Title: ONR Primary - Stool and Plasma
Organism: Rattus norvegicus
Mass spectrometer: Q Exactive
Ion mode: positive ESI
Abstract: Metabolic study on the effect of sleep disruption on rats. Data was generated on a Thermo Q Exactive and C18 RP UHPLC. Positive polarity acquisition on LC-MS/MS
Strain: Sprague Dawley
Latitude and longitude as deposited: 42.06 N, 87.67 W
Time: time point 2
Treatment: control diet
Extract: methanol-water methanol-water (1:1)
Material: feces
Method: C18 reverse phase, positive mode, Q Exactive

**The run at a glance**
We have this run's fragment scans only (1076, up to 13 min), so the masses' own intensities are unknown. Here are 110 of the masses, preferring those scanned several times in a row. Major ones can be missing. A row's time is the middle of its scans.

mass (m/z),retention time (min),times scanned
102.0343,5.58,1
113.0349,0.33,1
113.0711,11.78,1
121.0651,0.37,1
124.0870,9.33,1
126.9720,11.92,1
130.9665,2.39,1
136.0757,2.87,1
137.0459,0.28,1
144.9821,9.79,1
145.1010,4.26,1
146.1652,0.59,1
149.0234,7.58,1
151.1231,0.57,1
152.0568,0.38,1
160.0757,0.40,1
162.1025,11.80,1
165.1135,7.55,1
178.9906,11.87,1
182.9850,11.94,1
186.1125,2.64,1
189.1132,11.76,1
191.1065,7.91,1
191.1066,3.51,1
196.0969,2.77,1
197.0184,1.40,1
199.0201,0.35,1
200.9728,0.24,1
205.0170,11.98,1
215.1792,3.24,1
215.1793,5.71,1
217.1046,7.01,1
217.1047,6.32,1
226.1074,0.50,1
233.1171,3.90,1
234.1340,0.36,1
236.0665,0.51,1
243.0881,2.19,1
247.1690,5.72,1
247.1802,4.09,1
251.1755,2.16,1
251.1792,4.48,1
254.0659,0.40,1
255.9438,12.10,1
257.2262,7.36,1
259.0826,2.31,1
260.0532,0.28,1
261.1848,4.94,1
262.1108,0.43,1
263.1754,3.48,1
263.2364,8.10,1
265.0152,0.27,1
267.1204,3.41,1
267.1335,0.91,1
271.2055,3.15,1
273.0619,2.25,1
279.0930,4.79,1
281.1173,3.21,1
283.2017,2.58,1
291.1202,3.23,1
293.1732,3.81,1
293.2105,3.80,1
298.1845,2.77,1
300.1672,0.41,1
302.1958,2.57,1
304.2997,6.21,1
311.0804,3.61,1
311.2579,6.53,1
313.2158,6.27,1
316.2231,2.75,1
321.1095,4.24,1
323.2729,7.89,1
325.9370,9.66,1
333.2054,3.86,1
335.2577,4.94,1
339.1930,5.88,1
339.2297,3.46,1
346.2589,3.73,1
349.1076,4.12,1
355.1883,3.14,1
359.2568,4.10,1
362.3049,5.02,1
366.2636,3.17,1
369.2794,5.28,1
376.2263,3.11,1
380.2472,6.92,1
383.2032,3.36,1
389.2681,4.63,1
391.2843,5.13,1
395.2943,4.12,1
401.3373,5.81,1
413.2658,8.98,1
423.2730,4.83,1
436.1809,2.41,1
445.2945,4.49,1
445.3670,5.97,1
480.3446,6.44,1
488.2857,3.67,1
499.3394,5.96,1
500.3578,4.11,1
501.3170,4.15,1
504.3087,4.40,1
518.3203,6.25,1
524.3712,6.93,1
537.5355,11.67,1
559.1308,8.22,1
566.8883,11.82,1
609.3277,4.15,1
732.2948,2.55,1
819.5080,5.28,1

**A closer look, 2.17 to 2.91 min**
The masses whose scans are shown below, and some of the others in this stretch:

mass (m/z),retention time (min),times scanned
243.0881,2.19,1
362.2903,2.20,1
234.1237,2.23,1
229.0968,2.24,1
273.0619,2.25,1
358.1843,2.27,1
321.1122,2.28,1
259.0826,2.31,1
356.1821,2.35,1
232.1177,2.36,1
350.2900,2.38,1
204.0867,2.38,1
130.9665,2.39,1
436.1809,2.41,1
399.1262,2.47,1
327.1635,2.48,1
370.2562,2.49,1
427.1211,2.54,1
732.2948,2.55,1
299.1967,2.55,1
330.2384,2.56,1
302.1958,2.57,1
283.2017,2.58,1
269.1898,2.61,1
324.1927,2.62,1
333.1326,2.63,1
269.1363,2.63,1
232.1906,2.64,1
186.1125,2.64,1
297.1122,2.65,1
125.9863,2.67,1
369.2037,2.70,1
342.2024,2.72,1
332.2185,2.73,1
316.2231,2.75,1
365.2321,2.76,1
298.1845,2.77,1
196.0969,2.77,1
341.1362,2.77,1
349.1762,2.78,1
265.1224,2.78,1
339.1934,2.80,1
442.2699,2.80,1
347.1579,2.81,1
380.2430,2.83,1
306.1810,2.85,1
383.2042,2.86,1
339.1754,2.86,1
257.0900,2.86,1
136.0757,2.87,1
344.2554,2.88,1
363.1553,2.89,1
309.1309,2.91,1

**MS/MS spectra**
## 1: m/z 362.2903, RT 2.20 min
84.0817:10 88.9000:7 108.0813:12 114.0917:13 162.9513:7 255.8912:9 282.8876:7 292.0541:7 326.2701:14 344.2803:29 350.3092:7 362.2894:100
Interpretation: The ion is C19H40NO5+. Confidence 0.97.
Fragment ions: m/z 84.0817 C5H10N+ | m/z 108.0813 C7H10N+ | m/z 114.0917 C6H12NO+ | m/z 326.2701 C19H36NO3+ (loss of 2 H2O) | m/z 344.2803 C19H38NO4+ (loss of H2O) | m/z 362.2894 C19H40NO5+ precursor
Possible structures for C19H39NO5 [M+H]+ (probability): 2-decyl-6-(hydroxymethyl)-3-(propylamino)oxane-2,4,5-triol, CCCCCCCCCCC1(O)OC(CO)C(O)C(O)C1NCCC 0.17 | N-acetyl-2,4,10,17-tetrahydroxyheptadecylamine, CC(=O)NCC(O)CC(O)CCCCCC(O)CCCCCCCO 0.15 | CCCCCCCCCCCCC1(O)OC(CO)C(O)C(O)C1NC 0.06 | not listed 0.62

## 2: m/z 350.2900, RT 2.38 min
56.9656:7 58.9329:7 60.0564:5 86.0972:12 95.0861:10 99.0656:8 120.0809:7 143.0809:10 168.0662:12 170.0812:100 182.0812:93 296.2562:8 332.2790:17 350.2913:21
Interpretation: C18H40NO5+ fits the precursor's mass; [M+H]+ of C18H39NO5. Structure not assigned.
Fragment ions: m/z 86.0972 C5H12N+ | m/z 95.0861 C7H11+ | m/z 120.0809 C8H10N+ | m/z 332.2790 C18H38NO4+ (loss of H2O) | m/z 350.2913 C18H40NO5+ precursor

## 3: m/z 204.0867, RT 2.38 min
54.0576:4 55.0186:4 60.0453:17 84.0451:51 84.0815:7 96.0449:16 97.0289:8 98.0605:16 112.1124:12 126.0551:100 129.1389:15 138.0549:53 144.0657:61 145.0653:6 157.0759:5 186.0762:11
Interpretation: Neutral formula C8H15NO6 ([M+H-H2O]+); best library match N-acetylglucosamine, SMILES CC(=O)NC1C(O)OC(CO)C(O)C1O. Alternative with the same formula: N-Acetyl-D-Mannosamine (CC(=O)NC(C=O)C(O)C(O)C(O)CO). (Organooxygen compounds).
Fragment ions: m/z 60.0453 C2H6NO+ | m/z 84.0451 C4H6NO+ | m/z 96.0449 C5H6NO+ | m/z 97.0289 C5H5O2+ | m/z 98.0605 C5H8NO+ | m/z 126.0551 C6H8NO2+ (loss of C2H6O3) | m/z 138.0549 C7H8NO2+ | m/z 144.0657 C6H10NO3+ (loss of C2H4O2) | m/z 186.0762 C8H12NO4+ (loss of H2O)

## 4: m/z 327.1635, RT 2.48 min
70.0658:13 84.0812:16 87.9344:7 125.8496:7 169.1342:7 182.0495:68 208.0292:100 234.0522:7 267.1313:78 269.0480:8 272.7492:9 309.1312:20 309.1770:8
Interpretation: Low-mass fragments fit 169.1342 C9H17N2O+, 84.0812 C5H10N+, 70.0658 C4H8N+.

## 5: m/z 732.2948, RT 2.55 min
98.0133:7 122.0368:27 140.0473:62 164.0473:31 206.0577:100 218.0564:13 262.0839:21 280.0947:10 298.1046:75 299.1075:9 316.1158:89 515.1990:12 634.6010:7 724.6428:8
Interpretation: Formula candidates: C33H47N3NaO14+ 0.31.

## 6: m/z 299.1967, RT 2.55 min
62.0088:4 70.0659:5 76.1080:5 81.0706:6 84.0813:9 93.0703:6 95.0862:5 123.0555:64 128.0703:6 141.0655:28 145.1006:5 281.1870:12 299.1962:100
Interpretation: Tentative composition C15H27N2O4+. Confidence 0.50.
Fragment ions: m/z 70.0659 C4H8N+ | m/z 81.0706 C6H9+ | m/z 84.0813 C5H10N+ | m/z 93.0703 C7H9+ | m/z 95.0862 C7H11+ | m/z 123.0555 C6H7N2O+ | m/z 128.0703 C6H10NO2+ | m/z 141.0655 C6H9N2O2+ | m/z 145.1006 C11H13+ | m/z 281.1870 C15H25N2O3+ (loss of H2O) | m/z 299.1962 C15H27N2O4+ precursor

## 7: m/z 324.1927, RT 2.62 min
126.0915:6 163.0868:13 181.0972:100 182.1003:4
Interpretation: Formula candidates: C16H26N3O4+ 0.13. Low-mass fragments fit 126.0915 C7H12NO+.

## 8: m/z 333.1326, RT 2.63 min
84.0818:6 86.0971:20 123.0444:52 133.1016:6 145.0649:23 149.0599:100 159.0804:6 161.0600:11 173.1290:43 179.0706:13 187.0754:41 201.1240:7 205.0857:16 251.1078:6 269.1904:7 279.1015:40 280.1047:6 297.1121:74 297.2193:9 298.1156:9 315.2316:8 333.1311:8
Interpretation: Mass differences fit 2 H2O to 297.1121, 3 H2O to 279.1015, C6H10O4 to 187.0754. Low-mass fragments fit 173.1290 C8H17N2O2+, 133.1016 C10H13+, 123.0444 C7H7O2+, 86.0971 C5H12N+.

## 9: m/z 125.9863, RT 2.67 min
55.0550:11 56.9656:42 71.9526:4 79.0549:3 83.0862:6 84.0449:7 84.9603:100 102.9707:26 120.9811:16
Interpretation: Probably not a sample metabolite as such: calcium adduct ion, CaC3H4NO2+. Confidence 0.65.

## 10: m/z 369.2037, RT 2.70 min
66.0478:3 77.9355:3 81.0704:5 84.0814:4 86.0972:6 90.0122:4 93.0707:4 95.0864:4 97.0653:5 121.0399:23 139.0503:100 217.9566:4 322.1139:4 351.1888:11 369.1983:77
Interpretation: Formula candidates: C19H25N6O2+ 0.26. Low-mass fragments fit 139.0503 C6H7N2O2+, 97.0653 C6H9O+, 86.0972 C5H12N+.

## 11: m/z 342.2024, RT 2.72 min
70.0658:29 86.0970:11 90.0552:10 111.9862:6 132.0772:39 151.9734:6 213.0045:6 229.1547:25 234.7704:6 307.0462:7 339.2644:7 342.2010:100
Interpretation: Tentative composition C16H28N3O5+. This ion alone may not settle the call. Confidence 0.78.
Fragment ions: m/z 70.0658 C4H8N+ | m/z 86.0970 C5H12N+ | m/z 90.0552 C3H8NO2+ | m/z 132.0772 C4H10N3O2+ | m/z 229.1547 C11H21N2O3+ | m/z 342.2010 C16H28N3O5+ precursor

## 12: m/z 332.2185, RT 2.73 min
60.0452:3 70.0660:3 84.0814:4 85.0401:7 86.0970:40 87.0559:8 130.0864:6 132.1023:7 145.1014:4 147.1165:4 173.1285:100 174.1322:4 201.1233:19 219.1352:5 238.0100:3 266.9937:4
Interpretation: Ion C15H30N3O5+, likely [M+H]+ of C15H29N3O5; structure open. Confidence 0.97. Class: Carboxylic acids and derivatives.
Fragment ions: m/z 84.0814 C5H10N+ | m/z 85.0401 C3H5N2O+ | m/z 86.0970 C5H12N+ | m/z 87.0559 C3H7N2O+ | m/z 130.0864 C6H12NO2+ | m/z 132.1023 C6H14NO2+ | m/z 173.1285 C8H17N2O2+ | m/z 201.1233 C9H17N2O3+ | m/z 219.1352 C9H19N2O4+
Possible structures for C15H29N3O5 [M+H]+ (probability): Ser-Ile-Ile, CCC(C)C(NC(=O)C(NC(=O)C(N)CO)C(C)CC)C(=O)O 0.16 | Ser-Ile-Leu, CCC(C)C(NC(=O)C(N)CO)C(=O)NC(CC(C)C)C(=O)O 0.10 | Ser-Leu-Leu, CC(C)CC(NC(=O)C(CC(C)C)NC(=O)C(N)CO)C(=O)O 0.04 | Ser-Leu-Ile, CCC(C)C(NC(=O)C(CC(C)C)NC(=O)C(N)CO)C(=O)O 0.04 | not listed 0.66

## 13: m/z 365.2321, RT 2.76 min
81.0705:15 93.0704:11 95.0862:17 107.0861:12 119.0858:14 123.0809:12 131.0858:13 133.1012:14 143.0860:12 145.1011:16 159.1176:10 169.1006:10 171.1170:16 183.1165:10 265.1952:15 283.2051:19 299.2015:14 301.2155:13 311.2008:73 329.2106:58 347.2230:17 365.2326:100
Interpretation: Ion C21H33O5+, likely [M+H]+ of C21H32O5; structure open. Confidence 0.83.
Fragment ions: m/z 81.0705 C6H9+ | m/z 93.0704 C7H9+ | m/z 95.0862 C7H11+ | m/z 107.0861 C8H11+ | m/z 119.0858 C9H11+ | m/z 123.0809 C8H11O+ | m/z 131.0858 C10H11+ | m/z 133.1012 C10H13+ | m/z 143.0860 C11H11+ | m/z 145.1011 C11H13+ | m/z 159.1176 C12H15+ | m/z 169.1006 C13H13+ | m/z 171.1170 C13H15+ | m/z 183.1165 C14H15+ | m/z 265.1952 C20H25+ | m/z 299.2015 C20H27O2+ | m/z 311.2008 C21H27O2+ (loss of 3 H2O) | m/z 329.2106 C21H29O3+ (loss of 2 H2O) | m/z 347.2230 C21H31O4+ (loss of H2O) | m/z 365.2326 C21H33O5+ precursor
Possible structures for C21H32O5 [M+H]+ (probability): 3a,11b,21-Trihydroxy-20-oxo-5b-pregnan-18-al, CC12CCC(O)CC1CCC1C2C(O)CC2(C=O)C(C(=O)CO)CCC12 0.27 | Tetrahydrocortisone, CC12CCC(O)CC1CCC1C2C(=O)CC2(C)C1CCC2(O)C(=O)CO 0.16 | Tetrahydroaldosterone, CC12CCC(O)CC1CCC1C2C2CC3(C(O)O2)C(C(=O)CO)CCC13 0.05 | not listed 0.52

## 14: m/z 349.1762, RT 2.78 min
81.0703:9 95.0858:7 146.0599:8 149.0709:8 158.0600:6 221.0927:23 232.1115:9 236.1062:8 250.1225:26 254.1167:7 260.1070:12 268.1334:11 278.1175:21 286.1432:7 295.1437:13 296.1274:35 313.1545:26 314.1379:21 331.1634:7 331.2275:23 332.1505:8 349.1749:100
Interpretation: Likely metal adduct ion. Confidence 0.53.

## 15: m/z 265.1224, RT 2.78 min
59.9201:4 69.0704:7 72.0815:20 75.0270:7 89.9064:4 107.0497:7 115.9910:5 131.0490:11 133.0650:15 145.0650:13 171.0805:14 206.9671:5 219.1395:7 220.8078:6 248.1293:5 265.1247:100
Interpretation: Possibly a dimer of the ion at 133.0650. Low-mass fragments fit 107.0497 C7H7O+, 72.0815 C4H10N+, 69.0704 C5H9+.

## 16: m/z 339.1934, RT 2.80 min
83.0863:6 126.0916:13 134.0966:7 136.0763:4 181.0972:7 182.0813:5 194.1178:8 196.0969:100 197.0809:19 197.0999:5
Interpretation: Low-mass fragments fit 134.0966 C9H12N+, 126.0916 C7H12NO+, 83.0863 C6H11+.

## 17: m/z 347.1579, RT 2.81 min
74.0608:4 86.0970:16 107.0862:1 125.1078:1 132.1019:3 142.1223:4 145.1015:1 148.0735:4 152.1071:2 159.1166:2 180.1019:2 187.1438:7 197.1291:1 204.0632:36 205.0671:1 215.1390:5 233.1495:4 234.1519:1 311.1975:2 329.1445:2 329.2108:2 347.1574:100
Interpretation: Formula candidates: C16H24N2NaO5+ 0.30. Low-mass fragments fit 159.1166 C12H15+, 152.1071 C9H14NO+, 132.1019 C6H14NO2+, 86.0970 C5H12N+.

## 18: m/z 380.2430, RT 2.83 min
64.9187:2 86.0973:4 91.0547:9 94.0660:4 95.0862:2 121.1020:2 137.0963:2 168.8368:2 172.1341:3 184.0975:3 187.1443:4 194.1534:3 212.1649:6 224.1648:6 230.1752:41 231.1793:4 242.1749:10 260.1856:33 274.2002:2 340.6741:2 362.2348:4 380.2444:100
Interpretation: Tentative composition C21H34NO5+. A better scan would help confirm this. Confidence 0.79.
Fragment ions: m/z 86.0973 C5H12N+ | m/z 91.0547 C7H7+ | m/z 94.0660 C6H8N+ | m/z 95.0862 C7H11+ | m/z 121.1020 C9H13+ | m/z 137.0963 C9H13O+ | m/z 172.1341 C9H18NO2+ | m/z 184.0975 C9H14NO3+ | m/z 194.1534 C12H20NO+ | m/z 212.1649 C12H22NO2+ | m/z 224.1648 C13H22NO2+ | m/z 230.1752 C12H24NO3+ | m/z 242.1749 C13H24NO3+ | m/z 260.1856 C13H26NO4+ | m/z 380.2444 C21H34NO5+ precursor

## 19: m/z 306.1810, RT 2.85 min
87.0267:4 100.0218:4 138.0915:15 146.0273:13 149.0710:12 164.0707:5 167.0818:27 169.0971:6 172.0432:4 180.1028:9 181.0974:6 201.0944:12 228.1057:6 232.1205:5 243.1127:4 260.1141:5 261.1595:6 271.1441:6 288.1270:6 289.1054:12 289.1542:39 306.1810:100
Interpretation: Tentative composition C16H24N3O3+. A better scan would help confirm this. Confidence 0.80.
Fragment ions: m/z 138.0915 C8H12NO+ | m/z 149.0710 C8H9N2O+ | m/z 164.0707 C9H10NO2+ | m/z 167.0818 C8H11N2O2+ | m/z 169.0971 C8H13N2O2+ | m/z 180.1028 C10H14NO2+ | m/z 181.0974 C9H13N2O2+ | m/z 232.1205 C13H16N2O2+• | m/z 243.1127 C14H15N2O2+ | m/z 261.1595 C15H21N2O2+ (loss of CH3NO) | m/z 271.1441 C16H19N2O2+ (loss of H2O + NH3) | m/z 289.1542 C16H21N2O3+ (loss of NH3) | m/z 306.1810 C16H24N3O3+ precursor

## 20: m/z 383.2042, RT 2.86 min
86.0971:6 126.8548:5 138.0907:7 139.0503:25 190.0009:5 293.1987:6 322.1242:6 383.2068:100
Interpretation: Low-mass fragments fit 139.0503 C6H7N2O2+, 86.0971 C5H12N+.

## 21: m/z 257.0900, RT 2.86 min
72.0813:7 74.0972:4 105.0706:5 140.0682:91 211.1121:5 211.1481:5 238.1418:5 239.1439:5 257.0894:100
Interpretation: The ion is C12H14N2NaO3+. This ion alone may not settle the call.

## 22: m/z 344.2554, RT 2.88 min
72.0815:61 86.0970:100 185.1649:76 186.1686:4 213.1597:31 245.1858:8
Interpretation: Ion C17H34N3O4+, likely [M+H]+ of C17H33N3O4; structure open. Confidence 0.99. Class: Polypeptides.
Fragment ions: m/z 72.0815 C4H10N+ | m/z 86.0970 C5H12N+ | m/z 185.1649 C10H21N2O+ | m/z 213.1597 C11H21N2O2+ | m/z 245.1858 C12H25N2O3+ (loss of C5H9NO)
Possible structures for C17H33N3O4 [M+H]+ (probability): Val-Ile-Ile, CCC(C)C(NC(=O)C(NC(=O)C(N)C(C)C)C(C)CC)C(=O)O 0.06 | Val-Ile-Leu, CCC(C)C(NC(=O)C(N)C(C)C)C(=O)NC(CC(C)C)C(=O)O 0.04 | Val-Leu-Ile, CCC(C)C(NC(=O)C(CC(C)C)NC(=O)C(N)C(C)C)C(=O)O 0.03 | not listed 0.87

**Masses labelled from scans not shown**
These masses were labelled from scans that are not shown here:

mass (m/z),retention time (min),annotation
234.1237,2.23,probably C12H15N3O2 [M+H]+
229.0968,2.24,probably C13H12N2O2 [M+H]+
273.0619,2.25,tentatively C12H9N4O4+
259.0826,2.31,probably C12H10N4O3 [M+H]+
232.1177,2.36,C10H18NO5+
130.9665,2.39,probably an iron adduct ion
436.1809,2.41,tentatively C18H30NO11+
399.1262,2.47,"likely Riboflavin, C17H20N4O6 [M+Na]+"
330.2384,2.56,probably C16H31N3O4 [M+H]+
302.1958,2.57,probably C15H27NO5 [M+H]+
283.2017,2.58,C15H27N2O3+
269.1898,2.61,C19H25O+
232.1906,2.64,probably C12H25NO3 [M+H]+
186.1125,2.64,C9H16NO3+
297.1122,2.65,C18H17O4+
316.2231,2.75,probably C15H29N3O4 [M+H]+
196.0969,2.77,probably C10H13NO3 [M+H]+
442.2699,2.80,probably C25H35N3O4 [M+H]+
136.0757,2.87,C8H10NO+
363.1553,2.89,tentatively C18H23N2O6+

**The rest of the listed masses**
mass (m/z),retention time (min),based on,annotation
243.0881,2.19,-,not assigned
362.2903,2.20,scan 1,C19H40NO5+
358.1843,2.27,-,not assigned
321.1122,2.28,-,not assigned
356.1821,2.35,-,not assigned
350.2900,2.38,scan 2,probably C18H39NO5 [M+H]+
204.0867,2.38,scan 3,"putatively N-acetylglucosamine or an isomer, C8H15NO6 [M+H-H2O]+"
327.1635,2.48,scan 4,not assigned
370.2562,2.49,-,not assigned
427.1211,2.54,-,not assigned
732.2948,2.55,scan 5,not assigned
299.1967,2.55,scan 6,tentatively C15H27N2O4+
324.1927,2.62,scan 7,not assigned
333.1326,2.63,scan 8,not assigned
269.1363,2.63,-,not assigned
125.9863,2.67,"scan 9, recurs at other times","probably a calcium adduct ion (perhaps background, or a peak's tail)"
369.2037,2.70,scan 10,not assigned
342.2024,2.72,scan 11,tentatively C16H28N3O5+
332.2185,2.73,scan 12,probably C15H29N3O5 [M+H]+
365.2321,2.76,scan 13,probably C21H32O5 [M+H]+
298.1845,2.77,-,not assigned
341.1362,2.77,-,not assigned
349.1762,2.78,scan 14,probably a metal adduct ion
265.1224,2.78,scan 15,not assigned
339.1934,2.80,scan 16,not assigned
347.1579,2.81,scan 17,not assigned
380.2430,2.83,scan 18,tentatively C21H34NO5+
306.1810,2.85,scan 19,tentatively C16H24N3O3+
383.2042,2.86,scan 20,not assigned
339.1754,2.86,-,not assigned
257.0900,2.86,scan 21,probably C12H14N2NaO3+
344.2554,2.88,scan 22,probably C17H33N3O4 [M+H]+
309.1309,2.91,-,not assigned